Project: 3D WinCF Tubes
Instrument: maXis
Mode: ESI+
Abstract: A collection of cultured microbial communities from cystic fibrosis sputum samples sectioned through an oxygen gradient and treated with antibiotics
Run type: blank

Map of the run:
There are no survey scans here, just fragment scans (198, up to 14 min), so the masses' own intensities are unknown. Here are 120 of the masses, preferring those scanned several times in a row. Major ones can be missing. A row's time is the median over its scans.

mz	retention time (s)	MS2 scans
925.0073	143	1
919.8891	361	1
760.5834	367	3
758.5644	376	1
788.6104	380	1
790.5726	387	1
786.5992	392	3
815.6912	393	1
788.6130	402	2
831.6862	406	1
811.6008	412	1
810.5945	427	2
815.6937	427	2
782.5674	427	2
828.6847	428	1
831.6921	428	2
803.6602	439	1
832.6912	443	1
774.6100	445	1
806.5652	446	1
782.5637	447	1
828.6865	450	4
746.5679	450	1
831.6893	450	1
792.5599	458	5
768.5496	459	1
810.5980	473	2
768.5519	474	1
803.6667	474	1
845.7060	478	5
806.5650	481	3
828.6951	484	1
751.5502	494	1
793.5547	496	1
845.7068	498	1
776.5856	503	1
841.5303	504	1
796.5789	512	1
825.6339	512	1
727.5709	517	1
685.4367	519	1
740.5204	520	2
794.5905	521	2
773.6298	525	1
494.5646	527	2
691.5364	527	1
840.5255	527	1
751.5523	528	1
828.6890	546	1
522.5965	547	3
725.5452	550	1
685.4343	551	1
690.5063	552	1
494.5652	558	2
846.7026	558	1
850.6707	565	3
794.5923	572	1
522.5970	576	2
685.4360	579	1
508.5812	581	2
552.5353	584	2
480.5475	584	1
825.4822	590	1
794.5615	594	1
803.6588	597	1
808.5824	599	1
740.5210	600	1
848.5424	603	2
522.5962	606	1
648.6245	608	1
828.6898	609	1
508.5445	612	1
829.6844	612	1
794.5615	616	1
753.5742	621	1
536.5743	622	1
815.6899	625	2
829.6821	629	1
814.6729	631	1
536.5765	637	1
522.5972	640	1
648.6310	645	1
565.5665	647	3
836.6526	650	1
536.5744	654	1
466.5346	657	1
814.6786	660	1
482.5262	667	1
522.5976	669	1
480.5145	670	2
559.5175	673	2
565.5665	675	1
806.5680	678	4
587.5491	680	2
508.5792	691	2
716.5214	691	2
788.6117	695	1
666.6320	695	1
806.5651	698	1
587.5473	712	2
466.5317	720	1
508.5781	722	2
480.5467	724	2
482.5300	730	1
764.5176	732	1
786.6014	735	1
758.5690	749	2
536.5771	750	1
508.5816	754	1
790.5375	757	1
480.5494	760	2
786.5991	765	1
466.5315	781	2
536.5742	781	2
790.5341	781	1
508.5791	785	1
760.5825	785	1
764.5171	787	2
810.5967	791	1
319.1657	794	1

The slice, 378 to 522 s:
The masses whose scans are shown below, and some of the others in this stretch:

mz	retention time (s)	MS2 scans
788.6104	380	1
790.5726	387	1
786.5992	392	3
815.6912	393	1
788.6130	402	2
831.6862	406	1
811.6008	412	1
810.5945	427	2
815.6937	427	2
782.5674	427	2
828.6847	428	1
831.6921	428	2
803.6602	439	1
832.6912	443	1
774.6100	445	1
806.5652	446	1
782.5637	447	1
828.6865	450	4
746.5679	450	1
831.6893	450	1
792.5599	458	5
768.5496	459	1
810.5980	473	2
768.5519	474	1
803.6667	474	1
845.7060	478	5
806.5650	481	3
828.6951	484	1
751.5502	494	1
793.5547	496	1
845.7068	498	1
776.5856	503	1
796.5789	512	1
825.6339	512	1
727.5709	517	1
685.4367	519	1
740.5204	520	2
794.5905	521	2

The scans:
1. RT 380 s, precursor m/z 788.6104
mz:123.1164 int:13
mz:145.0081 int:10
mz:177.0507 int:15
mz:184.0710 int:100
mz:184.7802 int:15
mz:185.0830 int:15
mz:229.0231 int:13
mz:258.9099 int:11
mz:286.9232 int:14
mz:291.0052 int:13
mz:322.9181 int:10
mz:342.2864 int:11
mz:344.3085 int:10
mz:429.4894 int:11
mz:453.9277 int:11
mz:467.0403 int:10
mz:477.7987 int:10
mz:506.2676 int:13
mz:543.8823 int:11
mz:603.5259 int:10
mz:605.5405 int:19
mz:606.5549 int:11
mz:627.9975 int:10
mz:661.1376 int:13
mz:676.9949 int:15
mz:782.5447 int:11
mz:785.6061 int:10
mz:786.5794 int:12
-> Ion formula C44H87NO8P+; adduct and structure open. This scan alone may not settle the call.

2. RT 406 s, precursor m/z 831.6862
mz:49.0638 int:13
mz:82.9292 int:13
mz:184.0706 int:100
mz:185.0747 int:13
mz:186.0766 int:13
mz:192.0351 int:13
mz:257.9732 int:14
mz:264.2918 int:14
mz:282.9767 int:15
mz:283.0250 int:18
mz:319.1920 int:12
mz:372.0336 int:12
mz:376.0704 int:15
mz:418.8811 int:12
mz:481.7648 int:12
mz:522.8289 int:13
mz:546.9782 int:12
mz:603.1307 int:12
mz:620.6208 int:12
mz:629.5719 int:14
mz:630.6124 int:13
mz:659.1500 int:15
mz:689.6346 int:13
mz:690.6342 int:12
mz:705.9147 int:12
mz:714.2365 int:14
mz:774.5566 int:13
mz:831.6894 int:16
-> Ion formula C47H96N2O7P+; adduct and structure open. This scan alone may not settle the call.

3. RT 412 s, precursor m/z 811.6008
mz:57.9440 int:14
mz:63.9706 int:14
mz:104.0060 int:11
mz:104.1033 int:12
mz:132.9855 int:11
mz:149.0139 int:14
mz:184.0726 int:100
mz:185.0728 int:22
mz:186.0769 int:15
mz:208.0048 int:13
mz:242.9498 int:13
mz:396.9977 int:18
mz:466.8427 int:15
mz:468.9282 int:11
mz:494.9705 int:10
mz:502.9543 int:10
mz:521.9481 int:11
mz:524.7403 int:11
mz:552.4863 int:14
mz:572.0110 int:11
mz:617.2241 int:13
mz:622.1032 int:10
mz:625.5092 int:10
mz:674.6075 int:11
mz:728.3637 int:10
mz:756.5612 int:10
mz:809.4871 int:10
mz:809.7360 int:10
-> Ion formula probably C46H85NO8P+. What was isolated is the M+1 isotope of that ion.

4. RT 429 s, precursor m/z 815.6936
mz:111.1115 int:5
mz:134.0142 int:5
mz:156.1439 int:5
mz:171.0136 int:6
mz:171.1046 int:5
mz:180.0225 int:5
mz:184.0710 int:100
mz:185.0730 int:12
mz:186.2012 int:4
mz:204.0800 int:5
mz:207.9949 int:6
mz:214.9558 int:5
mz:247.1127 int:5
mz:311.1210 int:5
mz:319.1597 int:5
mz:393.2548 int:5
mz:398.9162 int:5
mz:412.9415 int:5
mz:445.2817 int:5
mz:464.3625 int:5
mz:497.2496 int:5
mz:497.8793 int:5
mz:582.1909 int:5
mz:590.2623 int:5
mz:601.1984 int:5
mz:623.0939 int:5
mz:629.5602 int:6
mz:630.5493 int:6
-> Ion formula probably C47H96N2O6P+. Much of the strong signal is not assigned to this ion.

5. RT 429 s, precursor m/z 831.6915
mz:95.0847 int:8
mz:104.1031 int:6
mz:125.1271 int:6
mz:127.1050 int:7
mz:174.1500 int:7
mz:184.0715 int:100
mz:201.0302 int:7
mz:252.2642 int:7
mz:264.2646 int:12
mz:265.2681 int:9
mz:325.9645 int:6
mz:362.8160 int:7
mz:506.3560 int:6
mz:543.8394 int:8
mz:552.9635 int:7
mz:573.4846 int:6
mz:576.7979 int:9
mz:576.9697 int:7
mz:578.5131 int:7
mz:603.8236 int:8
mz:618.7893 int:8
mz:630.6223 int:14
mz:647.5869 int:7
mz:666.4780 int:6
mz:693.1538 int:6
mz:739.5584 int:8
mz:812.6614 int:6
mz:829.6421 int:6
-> Ion formula probably C47H96N2O7P+.
Peaks: 578.5131 C36H68NO4+ | 506.3560 C26H53NO6P+ | 95.0847 C7H11+

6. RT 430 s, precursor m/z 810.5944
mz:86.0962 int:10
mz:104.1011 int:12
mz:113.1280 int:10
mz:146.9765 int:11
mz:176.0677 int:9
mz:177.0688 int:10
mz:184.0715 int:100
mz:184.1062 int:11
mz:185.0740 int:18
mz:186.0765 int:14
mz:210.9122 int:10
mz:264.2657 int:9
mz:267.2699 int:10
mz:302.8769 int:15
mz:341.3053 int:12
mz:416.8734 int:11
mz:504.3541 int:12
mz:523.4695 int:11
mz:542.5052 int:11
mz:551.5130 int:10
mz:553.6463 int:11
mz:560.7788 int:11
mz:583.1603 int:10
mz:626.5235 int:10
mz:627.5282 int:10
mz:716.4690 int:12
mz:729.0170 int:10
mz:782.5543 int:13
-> Ion formula C46H85NO8P+; adduct and structure open. This scan alone may not settle the call.

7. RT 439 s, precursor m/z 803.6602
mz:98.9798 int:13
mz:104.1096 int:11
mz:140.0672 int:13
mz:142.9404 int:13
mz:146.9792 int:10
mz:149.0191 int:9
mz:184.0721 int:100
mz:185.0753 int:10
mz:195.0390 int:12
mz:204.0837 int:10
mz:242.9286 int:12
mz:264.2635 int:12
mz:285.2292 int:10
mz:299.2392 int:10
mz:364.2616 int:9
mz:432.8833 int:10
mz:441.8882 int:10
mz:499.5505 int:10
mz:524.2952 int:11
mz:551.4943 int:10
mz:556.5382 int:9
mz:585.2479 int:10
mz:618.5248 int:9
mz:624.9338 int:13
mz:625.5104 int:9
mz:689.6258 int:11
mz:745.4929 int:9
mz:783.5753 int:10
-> Tentatively the lipid SM 40:1;O3 (C45H91N2O7P, [M+H]+).

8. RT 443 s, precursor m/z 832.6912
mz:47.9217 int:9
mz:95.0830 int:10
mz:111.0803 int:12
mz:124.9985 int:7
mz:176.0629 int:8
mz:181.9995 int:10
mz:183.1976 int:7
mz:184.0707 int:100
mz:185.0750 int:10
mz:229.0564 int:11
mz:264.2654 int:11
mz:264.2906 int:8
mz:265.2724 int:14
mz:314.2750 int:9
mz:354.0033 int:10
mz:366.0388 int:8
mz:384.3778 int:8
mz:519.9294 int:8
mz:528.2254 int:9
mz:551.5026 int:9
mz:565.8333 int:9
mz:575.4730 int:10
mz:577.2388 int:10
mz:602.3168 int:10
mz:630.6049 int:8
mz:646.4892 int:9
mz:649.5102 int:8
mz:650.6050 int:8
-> Ion formula probably C47H96N2O7P+. What was isolated is the M+1 isotope of that ion.

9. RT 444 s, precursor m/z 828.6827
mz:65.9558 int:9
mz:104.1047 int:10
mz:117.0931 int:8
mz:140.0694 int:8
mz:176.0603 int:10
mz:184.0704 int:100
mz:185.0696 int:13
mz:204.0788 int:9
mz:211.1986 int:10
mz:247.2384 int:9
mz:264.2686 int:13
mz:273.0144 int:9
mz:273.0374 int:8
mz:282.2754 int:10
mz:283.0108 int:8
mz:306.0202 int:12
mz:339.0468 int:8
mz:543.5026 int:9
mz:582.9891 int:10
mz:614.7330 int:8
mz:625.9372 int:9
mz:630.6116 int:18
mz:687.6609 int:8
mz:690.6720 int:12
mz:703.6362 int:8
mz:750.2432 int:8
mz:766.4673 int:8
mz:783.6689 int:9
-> Ion formula probably C48H95NO7P+. Another ion of the same compound would help confirm this.

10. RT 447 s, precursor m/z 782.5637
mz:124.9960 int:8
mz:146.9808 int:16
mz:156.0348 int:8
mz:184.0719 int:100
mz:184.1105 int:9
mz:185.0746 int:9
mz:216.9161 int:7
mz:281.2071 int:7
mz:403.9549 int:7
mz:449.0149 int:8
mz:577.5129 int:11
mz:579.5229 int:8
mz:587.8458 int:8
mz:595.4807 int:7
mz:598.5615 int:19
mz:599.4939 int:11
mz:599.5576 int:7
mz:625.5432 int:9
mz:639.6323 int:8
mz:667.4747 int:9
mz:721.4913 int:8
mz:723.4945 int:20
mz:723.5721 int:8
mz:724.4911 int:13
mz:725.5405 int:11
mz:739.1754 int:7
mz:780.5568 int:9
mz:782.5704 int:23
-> Ion formula probably C42H82NNaO8P+. Class: Glycerophospholipids.
Peaks: 782.5704 C42H82NNaO8P+ (precursor) | 724.4911 C38H72NNaO8P+ | 723.4945 C39H73NaO8P+ | 599.5576 C37H75O5+ | 281.2071 C15H30NaO3+ | 146.9808 C2H5NaO4P+

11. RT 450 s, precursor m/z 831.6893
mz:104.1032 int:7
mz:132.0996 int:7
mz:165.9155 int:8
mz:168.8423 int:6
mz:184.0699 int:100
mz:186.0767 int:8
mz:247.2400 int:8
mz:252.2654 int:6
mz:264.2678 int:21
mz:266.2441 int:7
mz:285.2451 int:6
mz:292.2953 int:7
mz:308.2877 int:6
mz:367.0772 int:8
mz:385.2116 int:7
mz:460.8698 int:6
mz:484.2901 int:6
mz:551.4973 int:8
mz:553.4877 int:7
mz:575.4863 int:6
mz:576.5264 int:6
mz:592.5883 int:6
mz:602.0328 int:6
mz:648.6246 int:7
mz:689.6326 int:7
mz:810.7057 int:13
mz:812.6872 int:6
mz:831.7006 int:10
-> Ion formula probably C47H96N2O7P+. This scan alone may not settle the call.

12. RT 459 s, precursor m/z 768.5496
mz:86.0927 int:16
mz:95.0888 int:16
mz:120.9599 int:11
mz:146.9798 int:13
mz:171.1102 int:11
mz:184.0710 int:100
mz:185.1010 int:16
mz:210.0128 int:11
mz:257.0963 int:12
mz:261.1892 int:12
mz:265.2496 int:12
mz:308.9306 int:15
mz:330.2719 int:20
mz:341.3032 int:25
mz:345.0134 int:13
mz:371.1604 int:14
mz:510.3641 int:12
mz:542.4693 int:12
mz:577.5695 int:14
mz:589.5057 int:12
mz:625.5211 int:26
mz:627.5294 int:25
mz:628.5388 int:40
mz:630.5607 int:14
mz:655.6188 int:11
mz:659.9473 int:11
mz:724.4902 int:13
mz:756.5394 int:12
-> Ion formula probably C43H79NO8P+.
Peaks: 724.4902 C40H71NO8P+ | 628.5388 C37H75NO4P+ | 627.5294 C41H71O4+ | 625.5211 C41H69O4+ | 577.5695 C42H73+ | 542.4693 C32H65NO3P+ | 341.3032 C21H41O3+ | 265.2496 C18H33O+ | 257.0963 C19H13O+

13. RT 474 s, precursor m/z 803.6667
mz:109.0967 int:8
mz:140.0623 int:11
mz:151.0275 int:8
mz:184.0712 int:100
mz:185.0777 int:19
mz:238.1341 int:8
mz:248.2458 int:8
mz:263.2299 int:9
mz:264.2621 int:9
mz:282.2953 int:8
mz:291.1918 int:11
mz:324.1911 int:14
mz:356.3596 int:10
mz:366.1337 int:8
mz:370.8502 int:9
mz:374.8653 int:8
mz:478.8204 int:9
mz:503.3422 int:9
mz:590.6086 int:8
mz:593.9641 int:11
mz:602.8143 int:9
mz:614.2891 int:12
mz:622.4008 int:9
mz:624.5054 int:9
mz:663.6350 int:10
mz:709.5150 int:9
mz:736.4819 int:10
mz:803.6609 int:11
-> Ion formula probably C45H92N2O7P+.
Peaks: 803.6609 C45H92N2O7P+ (precursor) | 324.1911 C14H31NO5P+ | 263.2299 C13H31N2O3+

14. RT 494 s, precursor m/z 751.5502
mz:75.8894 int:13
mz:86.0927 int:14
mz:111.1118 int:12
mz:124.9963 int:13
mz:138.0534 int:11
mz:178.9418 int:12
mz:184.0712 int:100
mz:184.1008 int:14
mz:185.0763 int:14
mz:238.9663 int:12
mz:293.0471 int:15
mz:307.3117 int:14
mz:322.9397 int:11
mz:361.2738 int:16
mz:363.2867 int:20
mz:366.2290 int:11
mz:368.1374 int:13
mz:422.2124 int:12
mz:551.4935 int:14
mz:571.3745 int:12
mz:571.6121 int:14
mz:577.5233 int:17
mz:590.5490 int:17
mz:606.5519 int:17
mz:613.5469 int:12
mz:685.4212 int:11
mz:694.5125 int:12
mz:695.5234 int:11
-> Ion formula probably C43H77NO7P+.

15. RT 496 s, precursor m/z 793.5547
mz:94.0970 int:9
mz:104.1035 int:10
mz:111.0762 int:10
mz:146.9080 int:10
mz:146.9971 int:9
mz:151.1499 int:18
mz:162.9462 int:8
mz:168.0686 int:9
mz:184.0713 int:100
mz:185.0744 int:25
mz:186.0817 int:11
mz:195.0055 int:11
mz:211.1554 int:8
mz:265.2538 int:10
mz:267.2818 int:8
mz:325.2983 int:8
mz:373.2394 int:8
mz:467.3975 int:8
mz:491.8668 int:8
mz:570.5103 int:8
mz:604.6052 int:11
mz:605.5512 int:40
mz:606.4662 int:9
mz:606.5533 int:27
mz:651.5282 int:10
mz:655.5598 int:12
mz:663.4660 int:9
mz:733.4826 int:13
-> Ion formula probably C45H79NO8P+.

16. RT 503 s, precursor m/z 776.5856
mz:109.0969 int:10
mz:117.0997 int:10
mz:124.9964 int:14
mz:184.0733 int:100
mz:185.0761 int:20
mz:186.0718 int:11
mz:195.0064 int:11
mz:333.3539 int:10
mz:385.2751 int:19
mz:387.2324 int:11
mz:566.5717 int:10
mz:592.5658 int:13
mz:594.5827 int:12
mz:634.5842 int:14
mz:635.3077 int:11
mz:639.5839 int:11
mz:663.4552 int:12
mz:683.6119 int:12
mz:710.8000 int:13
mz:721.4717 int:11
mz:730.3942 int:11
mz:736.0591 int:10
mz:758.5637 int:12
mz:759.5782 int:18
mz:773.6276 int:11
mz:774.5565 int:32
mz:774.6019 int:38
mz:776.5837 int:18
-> Ion formula probably C42H83NO9P+. This scan alone may not settle the call.
Peaks: 776.5837 C42H83NO9P+ (precursor) | 758.5637 C42H81NO8P+ | 683.6119 C42H83O6+ | 663.4552 C35H68O9P+ | 639.5839 C40H80O3P+ | 594.5827 C38H76NO3+ | 592.5658 C38H74NO3+ | 387.2324 C27H31O2+

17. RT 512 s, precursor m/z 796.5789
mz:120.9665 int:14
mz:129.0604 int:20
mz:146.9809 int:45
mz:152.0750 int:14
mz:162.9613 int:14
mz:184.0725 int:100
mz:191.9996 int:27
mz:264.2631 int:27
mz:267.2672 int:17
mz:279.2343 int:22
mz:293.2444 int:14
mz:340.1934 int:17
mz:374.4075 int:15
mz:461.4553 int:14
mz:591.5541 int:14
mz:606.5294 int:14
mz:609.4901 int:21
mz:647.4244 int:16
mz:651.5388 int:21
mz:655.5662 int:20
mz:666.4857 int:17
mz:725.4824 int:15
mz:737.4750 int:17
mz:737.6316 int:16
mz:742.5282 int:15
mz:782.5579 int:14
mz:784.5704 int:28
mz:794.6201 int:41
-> Ion formula probably C45H83NO8P+. This scan alone may not settle the call.

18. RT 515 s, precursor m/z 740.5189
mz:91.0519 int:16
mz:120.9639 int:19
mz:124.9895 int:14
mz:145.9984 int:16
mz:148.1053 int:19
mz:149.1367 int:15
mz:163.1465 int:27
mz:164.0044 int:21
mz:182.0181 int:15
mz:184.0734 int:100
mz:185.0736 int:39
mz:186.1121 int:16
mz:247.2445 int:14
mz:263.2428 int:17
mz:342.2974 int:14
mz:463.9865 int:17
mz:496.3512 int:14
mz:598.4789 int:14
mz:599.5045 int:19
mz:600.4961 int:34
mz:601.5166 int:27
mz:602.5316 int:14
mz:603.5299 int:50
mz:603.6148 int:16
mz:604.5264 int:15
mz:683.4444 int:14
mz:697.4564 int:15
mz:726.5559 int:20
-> Ion formula probably C41H75NO8P+.
Peaks: 604.5264 C38H70NO4+ | 603.5299 C39H71O4+ | 601.5166 C39H69O4+ | 600.4961 C38H66NO4+ | 599.5045 C39H67O4+ | 496.3512 C28H51NO4P+ | 342.2974 C20H40NO3+ | 186.1121 C9H16NO3+ | 163.1465 C12H19+ | 145.9984 C4H5NO3P+

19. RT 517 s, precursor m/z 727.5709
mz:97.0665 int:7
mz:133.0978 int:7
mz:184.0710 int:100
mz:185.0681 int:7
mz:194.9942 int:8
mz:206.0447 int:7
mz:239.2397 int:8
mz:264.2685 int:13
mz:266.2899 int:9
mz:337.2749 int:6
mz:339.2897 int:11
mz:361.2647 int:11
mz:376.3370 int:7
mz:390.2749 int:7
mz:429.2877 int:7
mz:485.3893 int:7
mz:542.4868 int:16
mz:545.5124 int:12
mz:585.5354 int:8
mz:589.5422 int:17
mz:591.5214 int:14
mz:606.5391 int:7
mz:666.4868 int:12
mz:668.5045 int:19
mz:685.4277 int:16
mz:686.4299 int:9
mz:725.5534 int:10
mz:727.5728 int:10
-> Ion formula probably C41H80N2O6P+. This scan alone may not settle the call. Much of the strong signal is not assigned to this ion.

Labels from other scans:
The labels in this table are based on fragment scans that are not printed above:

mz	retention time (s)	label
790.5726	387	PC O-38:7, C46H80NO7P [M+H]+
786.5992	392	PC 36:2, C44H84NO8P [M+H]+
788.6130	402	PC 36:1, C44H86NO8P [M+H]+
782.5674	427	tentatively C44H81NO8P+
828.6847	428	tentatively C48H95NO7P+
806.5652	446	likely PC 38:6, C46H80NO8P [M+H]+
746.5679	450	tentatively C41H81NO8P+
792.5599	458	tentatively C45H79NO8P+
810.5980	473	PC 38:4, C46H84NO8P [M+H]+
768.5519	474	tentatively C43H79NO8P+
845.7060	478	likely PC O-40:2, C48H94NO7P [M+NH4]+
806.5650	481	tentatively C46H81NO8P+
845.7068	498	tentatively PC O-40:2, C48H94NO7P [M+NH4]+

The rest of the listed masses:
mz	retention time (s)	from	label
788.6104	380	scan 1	probably C44H87NO8P+
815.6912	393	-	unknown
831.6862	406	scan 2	probably C47H96N2O7P+
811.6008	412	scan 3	perhaps an isotope peak of C46H85NO8P+
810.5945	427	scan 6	probably C46H85NO8P+
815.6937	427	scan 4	tentatively C47H96N2O6P+ (the spectrum may be mixed)
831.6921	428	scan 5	tentatively C47H96N2O7P+
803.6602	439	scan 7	tentatively SM 40:1;O3, C45H91N2O7P [M+H]+
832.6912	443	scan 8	perhaps an isotope peak of C47H96N2O7P+
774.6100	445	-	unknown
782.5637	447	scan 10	tentatively C42H82NNaO8P+
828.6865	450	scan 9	tentatively C48H95NO7P+
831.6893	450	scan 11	tentatively C47H96N2O7P+
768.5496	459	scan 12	tentatively C43H79NO8P+
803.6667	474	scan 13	tentatively C45H92N2O7P+
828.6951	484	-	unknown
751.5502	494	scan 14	perhaps an isotope peak of C43H77NO7P+
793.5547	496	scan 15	perhaps an isotope peak of C45H79NO8P+
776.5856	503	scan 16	tentatively C42H83NO9P+
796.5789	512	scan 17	tentatively C45H83NO8P+
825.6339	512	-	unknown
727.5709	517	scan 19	tentatively C41H80N2O6P+ (the spectrum may be mixed)
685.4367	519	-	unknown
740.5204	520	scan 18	tentatively C41H75NO8P+
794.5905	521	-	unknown